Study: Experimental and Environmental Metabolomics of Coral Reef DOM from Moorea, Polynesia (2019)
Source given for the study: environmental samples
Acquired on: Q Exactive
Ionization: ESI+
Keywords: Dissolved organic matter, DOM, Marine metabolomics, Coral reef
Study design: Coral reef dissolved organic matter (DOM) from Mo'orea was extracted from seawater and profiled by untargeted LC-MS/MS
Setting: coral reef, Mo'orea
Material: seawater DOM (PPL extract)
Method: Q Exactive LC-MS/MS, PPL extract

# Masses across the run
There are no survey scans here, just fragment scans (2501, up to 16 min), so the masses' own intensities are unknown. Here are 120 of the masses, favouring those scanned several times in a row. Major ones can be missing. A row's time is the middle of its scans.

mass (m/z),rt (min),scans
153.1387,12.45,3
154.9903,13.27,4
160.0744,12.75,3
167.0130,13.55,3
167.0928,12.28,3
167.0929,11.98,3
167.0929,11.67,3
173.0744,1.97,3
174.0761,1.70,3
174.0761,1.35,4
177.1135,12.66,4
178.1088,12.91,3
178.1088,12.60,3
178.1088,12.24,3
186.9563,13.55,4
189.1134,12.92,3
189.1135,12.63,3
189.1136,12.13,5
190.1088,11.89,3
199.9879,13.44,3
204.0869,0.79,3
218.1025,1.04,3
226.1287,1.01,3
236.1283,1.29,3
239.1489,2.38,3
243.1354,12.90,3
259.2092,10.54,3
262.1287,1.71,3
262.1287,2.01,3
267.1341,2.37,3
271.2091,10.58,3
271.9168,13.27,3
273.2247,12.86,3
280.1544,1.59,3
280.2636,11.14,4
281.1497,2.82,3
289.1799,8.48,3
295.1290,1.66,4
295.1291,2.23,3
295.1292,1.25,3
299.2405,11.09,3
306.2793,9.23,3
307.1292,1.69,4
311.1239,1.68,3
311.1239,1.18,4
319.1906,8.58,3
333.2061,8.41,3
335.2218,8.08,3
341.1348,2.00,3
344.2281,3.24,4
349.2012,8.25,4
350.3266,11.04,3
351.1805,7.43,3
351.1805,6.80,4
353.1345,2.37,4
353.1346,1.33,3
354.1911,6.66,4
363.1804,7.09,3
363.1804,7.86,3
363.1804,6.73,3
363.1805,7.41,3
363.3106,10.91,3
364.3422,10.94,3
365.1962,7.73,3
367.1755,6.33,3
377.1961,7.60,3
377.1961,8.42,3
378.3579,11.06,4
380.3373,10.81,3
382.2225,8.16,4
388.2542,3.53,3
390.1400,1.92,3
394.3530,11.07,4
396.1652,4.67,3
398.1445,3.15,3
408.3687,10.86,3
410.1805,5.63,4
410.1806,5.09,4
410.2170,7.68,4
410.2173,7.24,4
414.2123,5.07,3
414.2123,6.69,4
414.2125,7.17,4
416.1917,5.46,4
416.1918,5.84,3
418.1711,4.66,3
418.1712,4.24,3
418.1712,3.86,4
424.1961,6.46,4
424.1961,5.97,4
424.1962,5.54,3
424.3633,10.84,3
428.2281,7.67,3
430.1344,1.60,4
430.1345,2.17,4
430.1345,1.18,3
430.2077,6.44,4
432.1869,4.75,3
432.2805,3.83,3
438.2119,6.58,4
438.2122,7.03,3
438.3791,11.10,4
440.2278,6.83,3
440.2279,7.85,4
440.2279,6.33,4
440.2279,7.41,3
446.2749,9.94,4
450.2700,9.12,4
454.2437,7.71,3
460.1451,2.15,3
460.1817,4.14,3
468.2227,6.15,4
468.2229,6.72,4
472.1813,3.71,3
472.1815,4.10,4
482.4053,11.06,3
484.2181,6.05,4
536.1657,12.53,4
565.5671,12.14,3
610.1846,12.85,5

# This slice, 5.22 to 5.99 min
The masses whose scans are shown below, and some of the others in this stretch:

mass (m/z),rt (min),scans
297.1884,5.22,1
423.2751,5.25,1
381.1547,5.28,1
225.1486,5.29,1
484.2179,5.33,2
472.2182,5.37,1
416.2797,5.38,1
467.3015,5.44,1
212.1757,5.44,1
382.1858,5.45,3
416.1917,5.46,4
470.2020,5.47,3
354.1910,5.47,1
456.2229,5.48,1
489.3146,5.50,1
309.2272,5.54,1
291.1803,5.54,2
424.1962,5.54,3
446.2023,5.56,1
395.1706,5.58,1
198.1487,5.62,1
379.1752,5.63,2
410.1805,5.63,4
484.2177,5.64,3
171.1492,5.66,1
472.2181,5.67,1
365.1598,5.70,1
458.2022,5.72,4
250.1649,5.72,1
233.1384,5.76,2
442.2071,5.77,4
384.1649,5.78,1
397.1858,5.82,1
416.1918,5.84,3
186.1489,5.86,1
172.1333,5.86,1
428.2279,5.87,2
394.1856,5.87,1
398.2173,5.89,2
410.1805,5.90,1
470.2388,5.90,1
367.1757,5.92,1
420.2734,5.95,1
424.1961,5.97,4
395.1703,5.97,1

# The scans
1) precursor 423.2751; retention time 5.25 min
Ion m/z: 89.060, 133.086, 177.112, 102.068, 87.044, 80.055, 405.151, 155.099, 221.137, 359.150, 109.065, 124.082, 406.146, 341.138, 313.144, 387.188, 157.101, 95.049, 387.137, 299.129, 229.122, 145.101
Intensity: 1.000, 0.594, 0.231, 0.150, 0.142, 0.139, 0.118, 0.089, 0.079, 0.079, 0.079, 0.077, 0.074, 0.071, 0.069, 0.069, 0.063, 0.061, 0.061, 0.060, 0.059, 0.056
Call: By mass alone: 157.101 C12H13+, 145.101 C11H13+, 133.086 C6H13O3+, 109.065 C7H9O+, 95.049 C6H7O+, 89.060 C4H9O2+, 87.044 C4H7O2+. Often a marker: 133.086 (polyethylene glycol unit), 89.060 (polyethylene glycol unit); isomers are possible. Candidate ion formulas, none certain: C24H39O6+ 0.21. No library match.

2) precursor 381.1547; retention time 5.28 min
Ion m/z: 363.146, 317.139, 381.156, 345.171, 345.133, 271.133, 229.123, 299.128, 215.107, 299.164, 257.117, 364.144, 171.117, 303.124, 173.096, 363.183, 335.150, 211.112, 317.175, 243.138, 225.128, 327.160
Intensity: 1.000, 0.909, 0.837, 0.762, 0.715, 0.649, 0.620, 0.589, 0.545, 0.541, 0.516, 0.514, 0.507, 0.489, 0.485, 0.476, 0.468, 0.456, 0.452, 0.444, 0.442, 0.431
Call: Ion C19H25O8+, likely [M+H]+ of C19H24O8; structure open. Confidence 0.93.
Peak assignments: 171.117: C13H15+ | 173.096: C12H13O+ | 211.112: C15H15O+ | 215.107: C14H15O2+ | 225.128: C16H17O+ | 229.123: C15H17O2+ | 243.138: C16H19O2+ | 257.117: C16H17O3+ | 271.133: C17H19O3+ | 299.128: C18H19O4+ | 303.124: C17H19O5+ | 317.139: C18H21O5+ | 335.150: C18H23O6+ | 345.133: C19H21O6+ | 381.156: C19H25O8+ precursor

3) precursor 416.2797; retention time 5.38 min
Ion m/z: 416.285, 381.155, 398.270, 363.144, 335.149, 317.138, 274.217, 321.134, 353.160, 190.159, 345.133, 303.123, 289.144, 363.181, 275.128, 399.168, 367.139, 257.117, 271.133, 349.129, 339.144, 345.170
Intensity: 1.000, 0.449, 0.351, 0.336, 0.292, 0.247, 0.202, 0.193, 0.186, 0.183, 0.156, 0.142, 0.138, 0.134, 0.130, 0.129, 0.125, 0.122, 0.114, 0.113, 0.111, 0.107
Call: Mass differences fit H2O to 398.270. Formula: undetermined. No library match.

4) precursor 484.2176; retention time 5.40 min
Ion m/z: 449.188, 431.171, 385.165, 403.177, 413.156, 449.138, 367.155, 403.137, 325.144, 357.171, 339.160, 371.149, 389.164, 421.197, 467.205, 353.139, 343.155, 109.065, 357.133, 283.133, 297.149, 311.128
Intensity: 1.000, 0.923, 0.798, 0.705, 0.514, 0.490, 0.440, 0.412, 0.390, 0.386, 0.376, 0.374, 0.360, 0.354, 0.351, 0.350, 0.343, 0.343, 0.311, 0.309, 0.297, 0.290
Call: Ion C23H34NO10+, likely [M+NH4]+ of C23H30O10; structure open. Confidence 0.89.
Peak assignments: 109.065: C7H9O+ | 325.144: C20H21O4+ | 339.160: C21H23O4+ | 343.155: C20H23O5+ | 353.139: C21H21O5+ | 357.133: C20H21O6+ | 357.171: C21H25O5+ | 367.155: C22H23O5+ | 371.149: C21H23O6+ | 385.165: C22H25O6+ | 403.177: C22H27O7+ | 431.171: C23H27O8+

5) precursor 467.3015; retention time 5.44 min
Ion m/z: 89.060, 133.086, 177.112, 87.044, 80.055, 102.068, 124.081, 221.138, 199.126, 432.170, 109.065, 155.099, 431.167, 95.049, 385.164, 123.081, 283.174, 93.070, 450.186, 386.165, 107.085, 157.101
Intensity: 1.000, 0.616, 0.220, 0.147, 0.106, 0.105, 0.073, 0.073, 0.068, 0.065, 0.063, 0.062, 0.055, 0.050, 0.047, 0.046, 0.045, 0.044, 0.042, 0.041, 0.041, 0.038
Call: By mass alone: 133.086 C6H13O3+, 109.065 C7H9O+, 95.049 C6H7O+, 89.060 C4H9O2+, 87.044 C4H7O2+. Often a marker: 133.086 (polyethylene glycol unit), 89.060 (polyethylene glycol unit); isomers are possible. Candidate ion formulas, none certain: C26H43O7+ 0.10. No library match.

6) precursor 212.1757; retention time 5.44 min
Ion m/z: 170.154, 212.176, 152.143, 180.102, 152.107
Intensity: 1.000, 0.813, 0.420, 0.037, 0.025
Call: Ion C11H22N3O+, likely [M+H]+ of C11H21N3O; structure open. Confidence 0.82.
Peak assignments: 152.143: C10H18N+ | 170.154: C10H20NO+ | 212.176: C11H22N3O+ precursor

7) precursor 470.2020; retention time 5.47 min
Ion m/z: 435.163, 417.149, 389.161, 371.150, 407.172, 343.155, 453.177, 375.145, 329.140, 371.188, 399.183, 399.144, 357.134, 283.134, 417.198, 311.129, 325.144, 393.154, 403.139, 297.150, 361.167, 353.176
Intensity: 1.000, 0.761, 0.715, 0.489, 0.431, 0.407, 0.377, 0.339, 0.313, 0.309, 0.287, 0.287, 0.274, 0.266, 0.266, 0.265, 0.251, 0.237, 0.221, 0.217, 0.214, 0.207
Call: Ion C22H32NO10+, likely [M+NH4]+ of C22H28O10; structure open.

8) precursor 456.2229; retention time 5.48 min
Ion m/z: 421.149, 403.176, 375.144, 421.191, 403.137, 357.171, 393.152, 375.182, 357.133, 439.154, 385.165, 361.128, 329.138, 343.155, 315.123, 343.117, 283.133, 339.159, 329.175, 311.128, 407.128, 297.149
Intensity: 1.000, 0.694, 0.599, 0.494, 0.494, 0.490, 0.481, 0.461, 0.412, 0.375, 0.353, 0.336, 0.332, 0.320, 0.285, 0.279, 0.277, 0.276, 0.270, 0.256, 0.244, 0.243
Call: Ion C22H34NO9+, likely [M+NH4]+ of C22H30O9; structure open. Confidence 0.95.
Peak assignments: 297.149: C19H21O3+ | 311.128: C19H19O4+ | 329.138: C19H21O5+ | 329.175: C20H25O4+ | 339.159: C21H23O4+ | 343.117: C19H19O6+ | 343.155: C20H23O5+ | 357.133: C20H21O6+ | 357.171: C21H25O5+ | 361.128: C19H21O7+ | 375.144: C20H23O7+ | 385.165: C22H25O6+ | 403.176: C22H27O7+

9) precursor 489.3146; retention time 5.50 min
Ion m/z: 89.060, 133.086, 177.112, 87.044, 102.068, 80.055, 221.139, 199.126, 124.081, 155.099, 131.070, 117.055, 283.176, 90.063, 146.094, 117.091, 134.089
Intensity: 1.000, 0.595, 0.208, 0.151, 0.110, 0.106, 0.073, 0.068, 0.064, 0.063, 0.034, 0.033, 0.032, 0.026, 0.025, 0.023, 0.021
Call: By mass alone: 133.086 C6H13O3+, 89.060 C4H9O2+, 87.044 C4H7O2+. Often a marker: 133.086 (polyethylene glycol unit), 89.060 (polyethylene glycol unit); isomers are possible. Formula: undetermined. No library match.

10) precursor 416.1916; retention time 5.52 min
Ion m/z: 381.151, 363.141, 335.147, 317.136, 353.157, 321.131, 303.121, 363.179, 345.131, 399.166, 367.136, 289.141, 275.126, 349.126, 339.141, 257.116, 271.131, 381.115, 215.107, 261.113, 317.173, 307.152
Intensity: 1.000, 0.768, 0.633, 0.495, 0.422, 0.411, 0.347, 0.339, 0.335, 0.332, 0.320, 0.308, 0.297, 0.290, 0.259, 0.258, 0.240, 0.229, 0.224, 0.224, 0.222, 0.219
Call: The ion is C19H30NO9+. A better scan would help confirm this.

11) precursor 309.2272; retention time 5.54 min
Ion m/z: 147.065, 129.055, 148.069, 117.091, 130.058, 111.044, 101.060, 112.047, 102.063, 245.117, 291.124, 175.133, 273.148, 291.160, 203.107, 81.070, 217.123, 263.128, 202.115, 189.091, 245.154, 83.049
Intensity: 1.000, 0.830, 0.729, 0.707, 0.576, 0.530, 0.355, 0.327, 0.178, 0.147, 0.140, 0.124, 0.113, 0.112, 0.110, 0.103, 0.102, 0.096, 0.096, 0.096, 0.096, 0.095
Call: Tentative composition C15H33O6+. Confidence 0.64.
Peak assignments: 81.070: C6H9+ | 83.049: C5H7O+ | 101.060: C5H9O2+ | 111.044: C6H7O2+ | 117.091: C6H13O2+ | 129.055: C6H9O3+ | 147.065: C6H11O4+ | 175.133: C9H19O3+

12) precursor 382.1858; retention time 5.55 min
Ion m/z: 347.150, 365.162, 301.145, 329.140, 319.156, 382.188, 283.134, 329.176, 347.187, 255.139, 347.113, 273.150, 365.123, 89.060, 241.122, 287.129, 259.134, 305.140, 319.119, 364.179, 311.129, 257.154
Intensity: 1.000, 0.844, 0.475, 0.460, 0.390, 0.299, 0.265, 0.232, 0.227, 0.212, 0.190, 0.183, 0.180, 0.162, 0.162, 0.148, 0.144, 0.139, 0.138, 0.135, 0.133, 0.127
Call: Ion C19H28NO7+, likely [M+NH4]+ of C19H24O7; structure open.

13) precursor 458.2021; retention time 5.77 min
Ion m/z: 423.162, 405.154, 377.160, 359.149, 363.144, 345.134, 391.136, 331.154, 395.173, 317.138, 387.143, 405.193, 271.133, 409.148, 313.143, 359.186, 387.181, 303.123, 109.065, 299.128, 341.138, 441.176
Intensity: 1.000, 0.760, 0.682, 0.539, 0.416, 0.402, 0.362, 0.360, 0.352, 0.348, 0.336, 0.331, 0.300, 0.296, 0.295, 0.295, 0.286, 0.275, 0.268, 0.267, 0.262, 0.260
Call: Ion C21H32NO10+, likely [M+NH4]+ of C21H28O10; structure open. Confidence 0.98.
Peak assignments: 109.065: C7H9O+ | 299.128: C18H19O4+ | 313.143: C19H21O4+ | 317.138: C18H21O5+ | 331.154: C19H23O5+ | 341.138: C20H21O5+ | 345.134: C19H21O6+ | 359.149: C20H23O6+ | 363.144: C19H23O7+ | 377.160: C20H25O7+ | 405.154: C21H25O8+ | 441.176: C21H29O10+

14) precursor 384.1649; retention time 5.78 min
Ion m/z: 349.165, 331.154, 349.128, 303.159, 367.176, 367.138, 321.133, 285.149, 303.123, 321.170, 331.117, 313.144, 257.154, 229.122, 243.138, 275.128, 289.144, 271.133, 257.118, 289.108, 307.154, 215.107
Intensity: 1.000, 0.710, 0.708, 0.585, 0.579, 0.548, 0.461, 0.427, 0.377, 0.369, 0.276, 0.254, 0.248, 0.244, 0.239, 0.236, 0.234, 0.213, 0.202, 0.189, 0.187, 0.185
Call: Ion C18H26NO8+, likely [M+NH4]+ of C18H22O8; structure open. Confidence 0.96.
Peak assignments: 215.107: C14H15O2+ | 229.122: C15H17O2+ | 243.138: C16H19O2+ | 257.118: C16H17O3+ | 257.154: C17H21O2+ | 271.133: C17H19O3+ | 275.128: C16H19O4+ | 289.108: C16H17O5+ | 289.144: C17H21O4+ | 303.123: C17H19O5+ | 307.154: C17H23O5+ | 321.133: C17H21O6+ | 331.117: C18H19O6+ | 349.128: C18H21O7+ | 367.138: C18H23O8+

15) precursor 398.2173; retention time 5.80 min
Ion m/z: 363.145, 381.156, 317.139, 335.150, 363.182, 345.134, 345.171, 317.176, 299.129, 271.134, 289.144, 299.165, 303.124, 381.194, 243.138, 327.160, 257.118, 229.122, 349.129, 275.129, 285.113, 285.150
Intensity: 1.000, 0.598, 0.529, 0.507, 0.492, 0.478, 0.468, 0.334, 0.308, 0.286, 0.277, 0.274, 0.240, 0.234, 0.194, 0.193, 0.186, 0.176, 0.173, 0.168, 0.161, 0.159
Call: Ion C20H32NO7+, likely [M+NH4]+ of C20H28O7; structure open.

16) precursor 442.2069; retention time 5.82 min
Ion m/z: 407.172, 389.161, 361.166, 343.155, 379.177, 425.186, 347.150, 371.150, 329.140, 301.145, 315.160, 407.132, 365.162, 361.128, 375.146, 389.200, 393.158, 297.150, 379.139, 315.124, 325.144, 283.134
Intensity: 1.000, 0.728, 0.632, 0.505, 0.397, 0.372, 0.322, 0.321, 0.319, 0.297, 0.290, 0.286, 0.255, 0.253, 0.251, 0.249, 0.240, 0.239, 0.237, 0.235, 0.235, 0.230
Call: Ion C21H32NO9+, likely [M+NH4]+ of C21H28O9; structure open.

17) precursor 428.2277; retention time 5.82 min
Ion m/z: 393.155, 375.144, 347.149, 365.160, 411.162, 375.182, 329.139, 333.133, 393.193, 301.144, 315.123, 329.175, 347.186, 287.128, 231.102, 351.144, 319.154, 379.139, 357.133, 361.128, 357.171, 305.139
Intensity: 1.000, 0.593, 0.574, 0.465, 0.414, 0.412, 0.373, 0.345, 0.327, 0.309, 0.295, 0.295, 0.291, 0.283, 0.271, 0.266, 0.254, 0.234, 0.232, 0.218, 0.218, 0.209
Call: Ion C21H34NO8+, likely [M+NH4]+ of C21H30O8; structure open. Confidence 0.94.
Peak assignments: 231.102: C14H15O3+ | 301.144: C18H21O4+ | 315.123: C18H19O5+ | 319.154: C18H23O5+ | 329.139: C19H21O5+ | 329.175: C20H25O4+ | 333.133: C18H21O6+ | 347.149: C19H23O6+ | 347.186: C20H27O5+ | 351.144: C18H23O7+ | 357.171: C21H25O5+ | 365.160: C19H25O7+ | 375.182: C21H27O6+

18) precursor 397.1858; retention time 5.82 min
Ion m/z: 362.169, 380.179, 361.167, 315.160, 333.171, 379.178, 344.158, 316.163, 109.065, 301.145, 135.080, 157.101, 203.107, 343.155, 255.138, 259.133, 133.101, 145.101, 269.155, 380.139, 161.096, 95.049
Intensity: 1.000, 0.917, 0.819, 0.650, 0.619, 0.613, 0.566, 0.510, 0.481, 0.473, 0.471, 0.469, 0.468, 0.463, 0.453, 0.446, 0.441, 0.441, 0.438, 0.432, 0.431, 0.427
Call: Tentative composition C20H29O8+. Confidence 0.81.
Peak assignments: 95.049: C6H7O+ | 109.065: C7H9O+ | 133.101: C10H13+ | 135.080: C9H11O+ | 145.101: C11H13+ | 157.101: C12H13+ | 161.096: C11H13O+ | 203.107: C13H15O2+ | 255.138: C17H19O2+ | 259.133: C16H19O3+ | 269.155: C18H21O2+ | 315.160: C19H23O4+ | 343.155: C20H23O5+

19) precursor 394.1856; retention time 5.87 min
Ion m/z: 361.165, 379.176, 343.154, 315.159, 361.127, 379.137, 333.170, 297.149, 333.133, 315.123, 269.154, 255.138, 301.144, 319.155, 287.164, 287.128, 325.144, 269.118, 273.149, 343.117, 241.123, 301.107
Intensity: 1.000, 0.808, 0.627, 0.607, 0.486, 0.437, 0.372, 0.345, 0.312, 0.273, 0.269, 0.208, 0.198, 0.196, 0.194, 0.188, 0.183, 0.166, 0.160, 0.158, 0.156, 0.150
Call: Tentative composition C20H28NO7+. Confidence 0.80.
Peak assignments: 241.123: C16H17O2+ | 255.138: C17H19O2+ | 269.118: C17H17O3+ | 269.154: C18H21O2+ | 273.149: C17H21O3+ | 287.128: C17H19O4+ | 287.164: C18H23O3+ | 297.149: C19H21O3+ | 301.107: C17H17O5+ | 301.144: C18H21O4+ | 315.123: C18H19O5+ | 315.159: C19H23O4+ | 319.155: C18H23O5+ | 333.133: C18H21O6+ | 333.170: C19H25O5+

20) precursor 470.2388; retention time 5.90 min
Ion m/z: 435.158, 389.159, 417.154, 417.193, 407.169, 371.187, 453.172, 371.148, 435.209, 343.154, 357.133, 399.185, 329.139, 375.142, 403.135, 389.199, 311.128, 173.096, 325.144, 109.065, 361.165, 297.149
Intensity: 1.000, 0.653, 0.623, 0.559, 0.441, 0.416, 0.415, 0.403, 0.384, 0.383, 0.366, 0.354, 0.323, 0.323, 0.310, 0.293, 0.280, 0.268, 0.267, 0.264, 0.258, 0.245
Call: Ion C23H36NO9+, likely [M+NH4]+ of C23H32O9; structure open.

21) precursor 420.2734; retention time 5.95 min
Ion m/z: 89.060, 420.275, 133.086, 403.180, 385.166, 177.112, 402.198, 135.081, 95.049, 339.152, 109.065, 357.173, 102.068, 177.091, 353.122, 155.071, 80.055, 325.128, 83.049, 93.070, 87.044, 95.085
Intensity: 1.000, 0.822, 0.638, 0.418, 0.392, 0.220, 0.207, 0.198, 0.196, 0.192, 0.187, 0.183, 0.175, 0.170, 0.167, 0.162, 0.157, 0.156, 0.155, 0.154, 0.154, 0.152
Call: By mass alone: 155.071 C8H11O3+, 135.081 C9H11O+, 133.086 C6H13O3+, 109.065 C7H9O+, 95.085 C7H11+, 95.049 C6H7O+, 93.070 C7H9+, 89.060 C4H9O2+, 87.044 C4H7O2+, 83.049 C5H7O+. Often a marker: 133.086 (polyethylene glycol unit), 89.060 (polyethylene glycol unit); isomers are possible. Formula: undetermined. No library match.

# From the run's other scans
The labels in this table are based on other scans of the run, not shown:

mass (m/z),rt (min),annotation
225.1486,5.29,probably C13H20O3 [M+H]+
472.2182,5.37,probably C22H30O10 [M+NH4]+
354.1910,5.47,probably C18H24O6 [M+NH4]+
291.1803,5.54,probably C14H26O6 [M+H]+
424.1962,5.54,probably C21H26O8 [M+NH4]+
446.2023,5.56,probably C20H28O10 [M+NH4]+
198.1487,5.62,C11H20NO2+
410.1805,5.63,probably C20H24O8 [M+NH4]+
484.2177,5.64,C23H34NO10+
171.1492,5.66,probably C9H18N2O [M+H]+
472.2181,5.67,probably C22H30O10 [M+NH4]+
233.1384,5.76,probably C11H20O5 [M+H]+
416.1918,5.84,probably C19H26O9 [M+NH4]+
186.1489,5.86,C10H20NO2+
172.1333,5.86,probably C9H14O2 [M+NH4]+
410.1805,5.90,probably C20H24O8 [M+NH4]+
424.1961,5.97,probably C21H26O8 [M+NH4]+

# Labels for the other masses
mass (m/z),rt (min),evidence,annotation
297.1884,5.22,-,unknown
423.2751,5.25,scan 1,unknown
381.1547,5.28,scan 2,probably C19H24O8 [M+H]+
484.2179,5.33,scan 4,probably C23H30O10 [M+NH4]+
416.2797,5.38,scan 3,unknown
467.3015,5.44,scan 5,unknown
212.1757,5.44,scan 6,probably C11H21N3O [M+H]+
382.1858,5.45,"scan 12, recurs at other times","probably C19H24O7 [M+NH4]+ (perhaps background, or a peak's tail)"
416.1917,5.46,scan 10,probably C19H30NO9+
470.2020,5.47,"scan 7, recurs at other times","probably C22H28O10 [M+NH4]+ (perhaps background, or a peak's tail)"
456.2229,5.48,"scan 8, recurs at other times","probably C22H30O9 [M+NH4]+ (perhaps background, or a peak's tail)"
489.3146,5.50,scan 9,unknown
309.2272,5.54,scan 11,tentatively C15H33O6+
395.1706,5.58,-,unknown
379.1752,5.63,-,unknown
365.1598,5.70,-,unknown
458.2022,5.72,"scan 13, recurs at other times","probably C21H28O10 [M+NH4]+ (perhaps background, or a peak's tail)"
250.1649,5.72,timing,probably [M+NH4]+ of the molecule that gives 233.1384 (C11H20O5)
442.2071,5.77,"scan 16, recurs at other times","probably C21H28O9 [M+NH4]+ (perhaps background, or a peak's tail)"
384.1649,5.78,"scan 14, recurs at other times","probably C18H22O8 [M+NH4]+ (perhaps background, or a peak's tail)"
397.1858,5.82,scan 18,tentatively C20H29O8+
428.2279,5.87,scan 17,probably C21H30O8 [M+NH4]+
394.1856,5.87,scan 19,tentatively C20H28NO7+
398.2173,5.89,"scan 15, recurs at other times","probably C20H28O7 [M+NH4]+ (perhaps background, or a peak's tail)"
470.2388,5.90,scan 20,probably C23H32O9 [M+NH4]+
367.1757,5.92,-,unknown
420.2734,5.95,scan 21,unknown
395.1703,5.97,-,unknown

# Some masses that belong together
- At 5.76 min, 2 masses probably come from one molecule, C11H20O5: 233.1384 [M+H]+ and 250.1649 [M+NH4]+.